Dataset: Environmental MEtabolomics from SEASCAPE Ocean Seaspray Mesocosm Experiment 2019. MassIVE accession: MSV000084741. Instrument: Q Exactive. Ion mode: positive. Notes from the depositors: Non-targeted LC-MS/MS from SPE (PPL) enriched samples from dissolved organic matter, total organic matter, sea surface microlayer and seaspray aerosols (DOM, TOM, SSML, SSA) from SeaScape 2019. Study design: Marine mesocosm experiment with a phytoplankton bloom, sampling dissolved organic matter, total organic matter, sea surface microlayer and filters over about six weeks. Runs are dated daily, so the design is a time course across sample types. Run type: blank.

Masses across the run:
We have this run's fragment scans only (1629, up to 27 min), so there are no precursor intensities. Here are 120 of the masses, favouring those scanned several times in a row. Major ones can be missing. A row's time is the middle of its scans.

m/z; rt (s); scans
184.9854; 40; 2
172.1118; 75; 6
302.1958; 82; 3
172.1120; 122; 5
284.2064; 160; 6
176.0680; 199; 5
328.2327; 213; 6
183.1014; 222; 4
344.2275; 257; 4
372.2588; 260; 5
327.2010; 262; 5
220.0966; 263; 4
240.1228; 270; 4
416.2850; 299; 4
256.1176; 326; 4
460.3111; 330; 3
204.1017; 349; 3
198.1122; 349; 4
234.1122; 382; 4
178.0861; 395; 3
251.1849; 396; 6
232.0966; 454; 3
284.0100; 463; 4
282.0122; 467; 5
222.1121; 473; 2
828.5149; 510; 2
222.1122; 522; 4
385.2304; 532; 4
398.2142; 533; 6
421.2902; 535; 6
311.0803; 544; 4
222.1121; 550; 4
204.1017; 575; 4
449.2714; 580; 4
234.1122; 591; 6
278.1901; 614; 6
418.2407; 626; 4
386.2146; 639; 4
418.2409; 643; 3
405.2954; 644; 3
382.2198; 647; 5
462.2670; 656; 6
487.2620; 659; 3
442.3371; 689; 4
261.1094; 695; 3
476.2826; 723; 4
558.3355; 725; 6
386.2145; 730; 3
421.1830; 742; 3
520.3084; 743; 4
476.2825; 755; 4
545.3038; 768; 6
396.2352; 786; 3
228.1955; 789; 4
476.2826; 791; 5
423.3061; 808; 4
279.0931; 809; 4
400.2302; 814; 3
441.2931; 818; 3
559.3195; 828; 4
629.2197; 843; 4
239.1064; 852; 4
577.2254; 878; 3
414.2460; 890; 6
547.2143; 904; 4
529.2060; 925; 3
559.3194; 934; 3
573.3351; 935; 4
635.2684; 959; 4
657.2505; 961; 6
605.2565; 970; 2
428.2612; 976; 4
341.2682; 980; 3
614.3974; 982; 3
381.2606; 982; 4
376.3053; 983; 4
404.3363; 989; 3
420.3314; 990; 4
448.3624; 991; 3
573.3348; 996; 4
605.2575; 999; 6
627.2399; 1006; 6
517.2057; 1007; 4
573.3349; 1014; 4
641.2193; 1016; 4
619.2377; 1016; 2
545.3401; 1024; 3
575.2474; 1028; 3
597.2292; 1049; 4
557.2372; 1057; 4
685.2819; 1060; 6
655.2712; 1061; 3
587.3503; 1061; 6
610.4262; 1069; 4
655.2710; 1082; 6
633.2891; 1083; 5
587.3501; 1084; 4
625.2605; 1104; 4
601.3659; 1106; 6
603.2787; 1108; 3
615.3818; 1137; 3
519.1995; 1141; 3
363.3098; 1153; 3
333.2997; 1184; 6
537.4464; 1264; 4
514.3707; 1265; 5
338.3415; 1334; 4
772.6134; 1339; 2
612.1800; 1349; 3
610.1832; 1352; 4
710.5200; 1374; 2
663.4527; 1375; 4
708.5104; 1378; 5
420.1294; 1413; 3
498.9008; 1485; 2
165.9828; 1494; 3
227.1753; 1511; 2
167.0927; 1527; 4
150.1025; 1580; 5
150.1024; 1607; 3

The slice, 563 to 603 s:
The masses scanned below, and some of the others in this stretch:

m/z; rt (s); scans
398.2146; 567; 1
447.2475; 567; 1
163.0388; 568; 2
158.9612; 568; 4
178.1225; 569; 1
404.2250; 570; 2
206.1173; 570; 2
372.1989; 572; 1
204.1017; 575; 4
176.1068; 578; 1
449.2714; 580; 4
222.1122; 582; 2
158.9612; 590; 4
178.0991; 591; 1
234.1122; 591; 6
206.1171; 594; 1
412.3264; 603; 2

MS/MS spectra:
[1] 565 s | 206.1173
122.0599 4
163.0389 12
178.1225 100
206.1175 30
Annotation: Composition C12H16NO2+; not identified further.
Fragment ions:
206.1175: C12H16NO2+ (precursor)
178.1225: C11H16NO+ (CO lost)

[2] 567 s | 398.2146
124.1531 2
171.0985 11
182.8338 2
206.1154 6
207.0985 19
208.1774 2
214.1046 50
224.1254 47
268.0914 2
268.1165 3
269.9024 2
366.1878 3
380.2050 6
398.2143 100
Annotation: Ion C18H33NNaO7+, likely [M+Na]+ of C18H33NO7; structure open.
Fragment ions:
398.2143: C18H33NNaO7+ (precursor)
366.1878: C17H29NNaO6+ (CH4O lost)
224.1254: C10H19NNaO3+
214.1046: C8H17NNaO4+
207.0985: C10H16NaO3+
206.1154: C10H17NNaO2+
171.0985: C7H16NaO3+

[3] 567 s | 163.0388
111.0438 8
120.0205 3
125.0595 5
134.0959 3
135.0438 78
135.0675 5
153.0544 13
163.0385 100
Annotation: Composition C9H7O3+; not identified further.
Fragment ions:
163.0385: C9H7O3+ (precursor)
135.0438: C8H7O2+ (CO lost)

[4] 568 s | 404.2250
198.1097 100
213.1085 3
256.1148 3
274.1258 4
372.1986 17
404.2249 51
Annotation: Tentative formulas, best first: C17H35NNaO8+ 0.63. If right, neutral C17H35NO8, [M+Na]+. Assuming C17H35NNaO8+: assigned ions: 372.1986 C16H31NNaO7+, 274.1258 C10H21NNaO6+, 198.1097 C8H17NNaO3+. Precursor loses CH4O to 372.1986.

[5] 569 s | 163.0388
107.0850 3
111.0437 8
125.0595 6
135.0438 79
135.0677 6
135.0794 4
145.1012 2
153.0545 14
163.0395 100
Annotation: Composition C9H7O3+; not identified further. May be an in-source fragment.
Fragment ions:
163.0395: C9H7O3+ (precursor)
135.0438: C8H7O2+ (CO lost)

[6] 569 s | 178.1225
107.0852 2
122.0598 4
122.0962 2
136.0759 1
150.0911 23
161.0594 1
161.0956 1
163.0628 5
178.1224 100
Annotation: Composition C11H16NO+; not identified further.
Fragment ions:
178.1224: C11H16NO+ (precursor)
150.0911: C9H12NO+ (C2H4 lost)
136.0759: C8H10NO+ (C3H6 lost)
122.0962: C8H12N+ (C3H4O lost)
122.0598: C7H8NO+ (C4H8 lost)
107.0852: C8H11+ (C3H5NO lost)

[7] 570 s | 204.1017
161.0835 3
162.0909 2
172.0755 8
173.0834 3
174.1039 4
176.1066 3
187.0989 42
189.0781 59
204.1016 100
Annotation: Composition C12H14NO2+; not identified further.
Fragment ions:
204.1016: C12H14NO2+ (precursor)
189.0781: C11H11NO2+•
187.0989: C12H13NO+•
176.1066: C11H14NO+ (CO lost)
172.0755: C11H10NO+ (CH4O lost)

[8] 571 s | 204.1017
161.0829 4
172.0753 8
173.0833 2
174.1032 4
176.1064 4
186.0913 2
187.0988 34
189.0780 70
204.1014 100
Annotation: Composition C12H14NO2+; not identified further.
Fragment ions:
204.1014: C12H14NO2+ (precursor)
189.0780: C11H11NO2+•
187.0988: C12H13NO+•
176.1064: C11H14NO+ (CO lost)
172.0753: C11H10NO+ (CH4O lost)

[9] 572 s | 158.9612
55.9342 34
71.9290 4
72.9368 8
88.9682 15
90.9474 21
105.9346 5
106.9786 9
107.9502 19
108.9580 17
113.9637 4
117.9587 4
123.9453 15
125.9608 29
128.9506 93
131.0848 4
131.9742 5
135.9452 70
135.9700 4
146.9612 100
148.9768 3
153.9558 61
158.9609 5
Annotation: Reads as inorganic or metal-containing ion.

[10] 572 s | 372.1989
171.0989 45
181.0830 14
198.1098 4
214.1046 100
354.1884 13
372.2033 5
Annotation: Formula only (level 4): ion C16H31NNaO7+; adduct uncertain.
Fragment ions:
354.1884: C16H29NNaO6+ (H2O lost)
214.1046: C8H17NNaO4+
181.0830: C8H14NaO3+
171.0989: C7H16NaO3+

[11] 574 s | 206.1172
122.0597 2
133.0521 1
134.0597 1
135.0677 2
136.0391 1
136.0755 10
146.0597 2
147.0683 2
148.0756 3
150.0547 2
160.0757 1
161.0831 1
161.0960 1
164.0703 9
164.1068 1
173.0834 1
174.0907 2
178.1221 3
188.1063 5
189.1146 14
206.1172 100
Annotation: Composition C12H16NO2+; not identified further.
Fragment ions:
206.1172: C12H16NO2+ (precursor)
189.1146: C12H15NO+•
188.1063: C12H14NO+ (H2O lost)
178.1221: C11H16NO+ (CO lost)
174.0907: C11H12NO+ (CH4O lost)
164.1068: C10H14NO+ (C2H2O lost)
164.0703: C9H10NO2+ (C3H6 lost)
161.0960: C11H13O+ (CH3NO lost)
160.0757: C10H10NO+ (C2H6O lost)
150.0547: C8H8NO2+ (C4H8 lost)
148.0756: C9H10NO+ (C3H6O lost)
147.0683: C9H9NO+•
146.0597: C9H8NO+ (C3H8O lost)
136.0755: C8H10NO+ (C4H6O lost)
136.0391: C7H6NO2+ (C5H10 lost)
135.0677: C8H9NO+•
122.0597: C7H8NO+ (C5H8O lost)

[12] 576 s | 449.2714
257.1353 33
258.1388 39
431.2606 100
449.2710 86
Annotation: Ion C20H42NaO9+, likely [M+Na]+ of C20H42O9; structure open. Class: Organooxygen compounds. This ion alone may not settle the call.
Fragment ions:
449.2710: C20H42NaO9+ (precursor)
431.2606: C20H40NaO8+ (H2O lost)
257.1353: C11H22NaO5+

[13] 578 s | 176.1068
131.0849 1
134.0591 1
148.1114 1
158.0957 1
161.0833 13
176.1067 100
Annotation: Composition C11H14NO+; not identified further.
Fragment ions:
176.1067: C11H14NO+ (precursor)
161.0833: C10H11NO+•
158.0957: C11H12N+ (H2O lost)
148.1114: C10H14N+ (CO lost)

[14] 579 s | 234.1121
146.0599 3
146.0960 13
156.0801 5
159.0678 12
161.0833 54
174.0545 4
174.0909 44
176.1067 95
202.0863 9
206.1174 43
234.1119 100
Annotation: Composition C13H16NO3+; not identified further.
Fragment ions:
234.1119: C13H16NO3+ (precursor)
206.1174: C12H16NO2+ (CO lost)
202.0863: C12H12NO2+ (CH4O lost)
176.1067: C11H14NO+ (C2H2O2 lost)
174.0909: C11H12NO+ (C2H4O2 lost)
174.0545: C10H8NO2+ (C3H8O lost)
161.0833: C10H11NO+•
159.0678: C10H9NO+•
156.0801: C11H10N+ (C2H6O3 lost)
146.0960: C10H12N+ (C3H4O3 lost)

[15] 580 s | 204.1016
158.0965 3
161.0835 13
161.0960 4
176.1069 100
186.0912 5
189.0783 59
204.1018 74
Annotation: Composition C12H14NO2+; not identified further.
Fragment ions:
204.1018: C12H14NO2+ (precursor)
189.0783: C11H11NO2+•
186.0912: C12H12NO+ (H2O lost)
176.1069: C11H14NO+ (CO lost)
161.0835: C10H11NO+•

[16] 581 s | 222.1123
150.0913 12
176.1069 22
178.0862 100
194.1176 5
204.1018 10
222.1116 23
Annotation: Ion C12H16NO3+, likely [M+H]+ of C12H15NO3; structure open.
Fragment ions:
222.1116: C12H16NO3+ (precursor)
204.1018: C12H14NO2+ (H2O lost)
194.1176: C11H16NO2+ (CO lost)
178.0862: C10H12NO2+ (C2H4O lost)
176.1069: C11H14NO+ (CH2O2 lost)
150.0913: C9H12NO+ (C3H4O2 lost)

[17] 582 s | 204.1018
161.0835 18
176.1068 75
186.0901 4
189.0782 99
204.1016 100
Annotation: Composition C12H14NO2+; not identified further.
Fragment ions:
204.1016: C12H14NO2+ (precursor)
189.0782: C11H11NO2+•
176.1068: C11H14NO+ (CO lost)
161.0835: C10H11NO+•

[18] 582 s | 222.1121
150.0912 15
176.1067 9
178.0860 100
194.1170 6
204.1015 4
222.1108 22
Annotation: Composition C12H16NO3+; not identified further.
Fragment ions:
222.1108: C12H16NO3+ (precursor)
204.1015: C12H14NO2+ (H2O lost)
194.1170: C11H16NO2+ (CO lost)
178.0860: C10H12NO2+ (C2H4O lost)
176.1067: C11H14NO+ (CH2O2 lost)
150.0912: C9H12NO+ (C3H4O2 lost)

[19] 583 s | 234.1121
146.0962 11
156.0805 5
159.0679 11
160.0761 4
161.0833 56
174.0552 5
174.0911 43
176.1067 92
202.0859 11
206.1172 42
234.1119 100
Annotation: Composition C13H16NO3+; not identified further.
Fragment ions:
234.1119: C13H16NO3+ (precursor)
206.1172: C12H16NO2+ (CO lost)
202.0859: C12H12NO2+ (CH4O lost)
176.1067: C11H14NO+ (C2H2O2 lost)
174.0911: C11H12NO+ (C2H4O2 lost)
174.0552: C10H8NO2+ (C3H8O lost)
161.0833: C10H11NO+•
160.0761: C10H10NO+ (C3H6O2 lost)
159.0679: C10H9NO+•
156.0805: C11H10N+ (C2H6O3 lost)
146.0962: C10H12N+ (C3H4O3 lost)

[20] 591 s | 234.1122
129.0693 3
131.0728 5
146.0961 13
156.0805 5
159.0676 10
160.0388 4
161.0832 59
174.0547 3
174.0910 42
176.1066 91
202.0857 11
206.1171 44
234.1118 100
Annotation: Composition C13H16NO3+; not identified further.
Fragment ions:
234.1118: C13H16NO3+ (precursor)
206.1171: C12H16NO2+ (CO lost)
202.0857: C12H12NO2+ (CH4O lost)
176.1066: C11H14NO+ (C2H2O2 lost)
174.0910: C11H12NO+ (C2H4O2 lost)
161.0832: C10H11NO+•
159.0676: C10H9NO+•
156.0805: C11H10N+ (C2H6O3 lost)
146.0961: C10H12N+ (C3H4O3 lost)

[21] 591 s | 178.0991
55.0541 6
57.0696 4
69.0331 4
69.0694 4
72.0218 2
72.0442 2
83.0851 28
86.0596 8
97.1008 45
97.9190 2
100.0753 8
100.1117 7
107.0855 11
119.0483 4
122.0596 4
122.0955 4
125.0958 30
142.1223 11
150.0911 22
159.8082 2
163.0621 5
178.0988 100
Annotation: Tentatively 8-chlorooctanamide, NC(=O)CCCCCCCCl (C8H16ClNO, [M+H]+).
Fragment ions:
178.0988: C8H17ClNO+ (precursor)
142.1223: C8H16NO+ (HCl lost)
100.1117: C6H14N+ (C2H3ClO lost)
100.0753: C5H10NO+ (C3H7Cl lost)
97.1008: C7H13+ (CH4ClNO lost)
86.0596: C4H8NO+ (C4H9Cl lost)
83.0851: C6H11+ (C2H6ClNO lost)
72.0442: C3H6NO+
69.0694: C5H9+
69.0331: C4H5O+
57.0696: C4H9+
55.0541: C4H7+
Ranked candidates for C8H16ClNO [M+H]+:
8-chlorooctanamide, NC(=O)CCCCCCCCl (60%)
not listed (40%)

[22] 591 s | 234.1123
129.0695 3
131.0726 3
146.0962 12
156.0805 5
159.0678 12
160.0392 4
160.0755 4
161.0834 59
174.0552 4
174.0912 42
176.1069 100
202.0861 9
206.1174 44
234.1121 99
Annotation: Composition C13H16NO3+; not identified further.
Fragment ions:
234.1121: C13H16NO3+ (precursor)
206.1174: C12H16NO2+ (CO lost)
202.0861: C12H12NO2+ (CH4O lost)
176.1069: C11H14NO+ (C2H2O2 lost)
174.0912: C11H12NO+ (C2H4O2 lost)
174.0552: C10H8NO2+ (C3H8O lost)
161.0834: C10H11NO+•
160.0392: C9H6NO2+ (C4H10O lost)
159.0678: C10H9NO+•
156.0805: C11H10N+ (C2H6O3 lost)
146.0962: C10H12N+ (C3H4O3 lost)

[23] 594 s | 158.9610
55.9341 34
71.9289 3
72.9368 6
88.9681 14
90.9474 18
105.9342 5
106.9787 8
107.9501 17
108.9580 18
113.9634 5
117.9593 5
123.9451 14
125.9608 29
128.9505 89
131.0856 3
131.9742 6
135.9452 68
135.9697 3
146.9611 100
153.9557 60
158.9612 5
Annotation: Reads as inorganic or metal-containing ion.

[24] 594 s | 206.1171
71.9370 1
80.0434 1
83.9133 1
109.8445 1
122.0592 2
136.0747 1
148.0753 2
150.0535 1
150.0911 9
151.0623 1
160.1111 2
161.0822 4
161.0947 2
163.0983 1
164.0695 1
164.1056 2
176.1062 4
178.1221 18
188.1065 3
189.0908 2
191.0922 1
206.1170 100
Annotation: Composition C12H16NO2+; not identified further.
Fragment ions:
206.1170: C12H16NO2+ (precursor)
189.0908: C12H13O2+ (NH3 lost)
188.1065: C12H14NO+ (H2O lost)
178.1221: C11H16NO+ (CO lost)
176.1062: C11H14NO+ (CH2O lost)
164.0695: C9H10NO2+ (C3H6 lost)
160.1111: C11H14N+ (CH2O2 lost)
150.0911: C9H12NO+ (C3H4O lost)
148.0753: C9H10NO+ (C3H6O lost)
136.0747: C8H10NO+ (C4H6O lost)
122.0592: C7H8NO+ (C5H8O lost)

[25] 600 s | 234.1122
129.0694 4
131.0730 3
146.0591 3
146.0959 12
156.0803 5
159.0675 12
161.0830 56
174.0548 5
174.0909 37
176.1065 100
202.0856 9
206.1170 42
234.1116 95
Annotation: Composition C13H16NO3+; not identified further.
Fragment ions:
234.1116: C13H16NO3+ (precursor)
206.1170: C12H16NO2+ (CO lost)
202.0856: C12H12NO2+ (CH4O lost)
176.1065: C11H14NO+ (C2H2O2 lost)
174.0909: C11H12NO+ (C2H4O2 lost)
174.0548: C10H8NO2+ (C3H8O lost)
161.0830: C10H11NO+•
159.0675: C10H9NO+•
156.0803: C11H10N+ (C2H6O3 lost)
146.0959: C10H12N+ (C3H4O3 lost)

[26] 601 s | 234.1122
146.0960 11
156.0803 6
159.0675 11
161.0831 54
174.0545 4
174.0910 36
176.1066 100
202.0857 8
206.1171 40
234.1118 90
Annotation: Composition C13H16NO3+; not identified further.
Fragment ions:
234.1118: C13H16NO3+ (precursor)
206.1171: C12H16NO2+ (CO lost)
202.0857: C12H12NO2+ (CH4O lost)
176.1066: C11H14NO+ (C2H2O2 lost)
174.0910: C11H12NO+ (C2H4O2 lost)
174.0545: C10H8NO2+ (C3H8O lost)
161.0831: C10H11NO+•
159.0675: C10H9NO+•
156.0803: C11H10N+ (C2H6O3 lost)
146.0960: C10H12N+ (C3H4O3 lost)

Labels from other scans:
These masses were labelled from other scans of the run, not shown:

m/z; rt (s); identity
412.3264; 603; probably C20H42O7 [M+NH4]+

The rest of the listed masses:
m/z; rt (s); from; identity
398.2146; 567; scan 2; probably C18H33NO7 [M+Na]+
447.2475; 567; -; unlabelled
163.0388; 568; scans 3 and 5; C9H7O3+
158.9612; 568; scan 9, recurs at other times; probably an inorganic or metal-containing ion (perhaps background, or a peak's tail)
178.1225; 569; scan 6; C11H16NO+
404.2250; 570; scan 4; unlabelled
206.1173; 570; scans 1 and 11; C12H16NO2+
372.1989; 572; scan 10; C16H31NNaO7+
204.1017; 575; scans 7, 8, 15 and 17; C12H14NO2+
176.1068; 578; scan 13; C11H14NO+
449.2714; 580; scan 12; probably C20H42O9 [M+Na]+
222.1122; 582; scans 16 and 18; probably C12H15NO3 [M+H]+
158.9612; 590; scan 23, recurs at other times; probably an inorganic or metal-containing ion (perhaps background, or a peak's tail)
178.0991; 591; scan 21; tentatively 8-chlorooctanamide, C8H16ClNO [M+H]+
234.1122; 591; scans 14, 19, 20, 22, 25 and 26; C13H16NO3+
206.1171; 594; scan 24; C12H16NO2+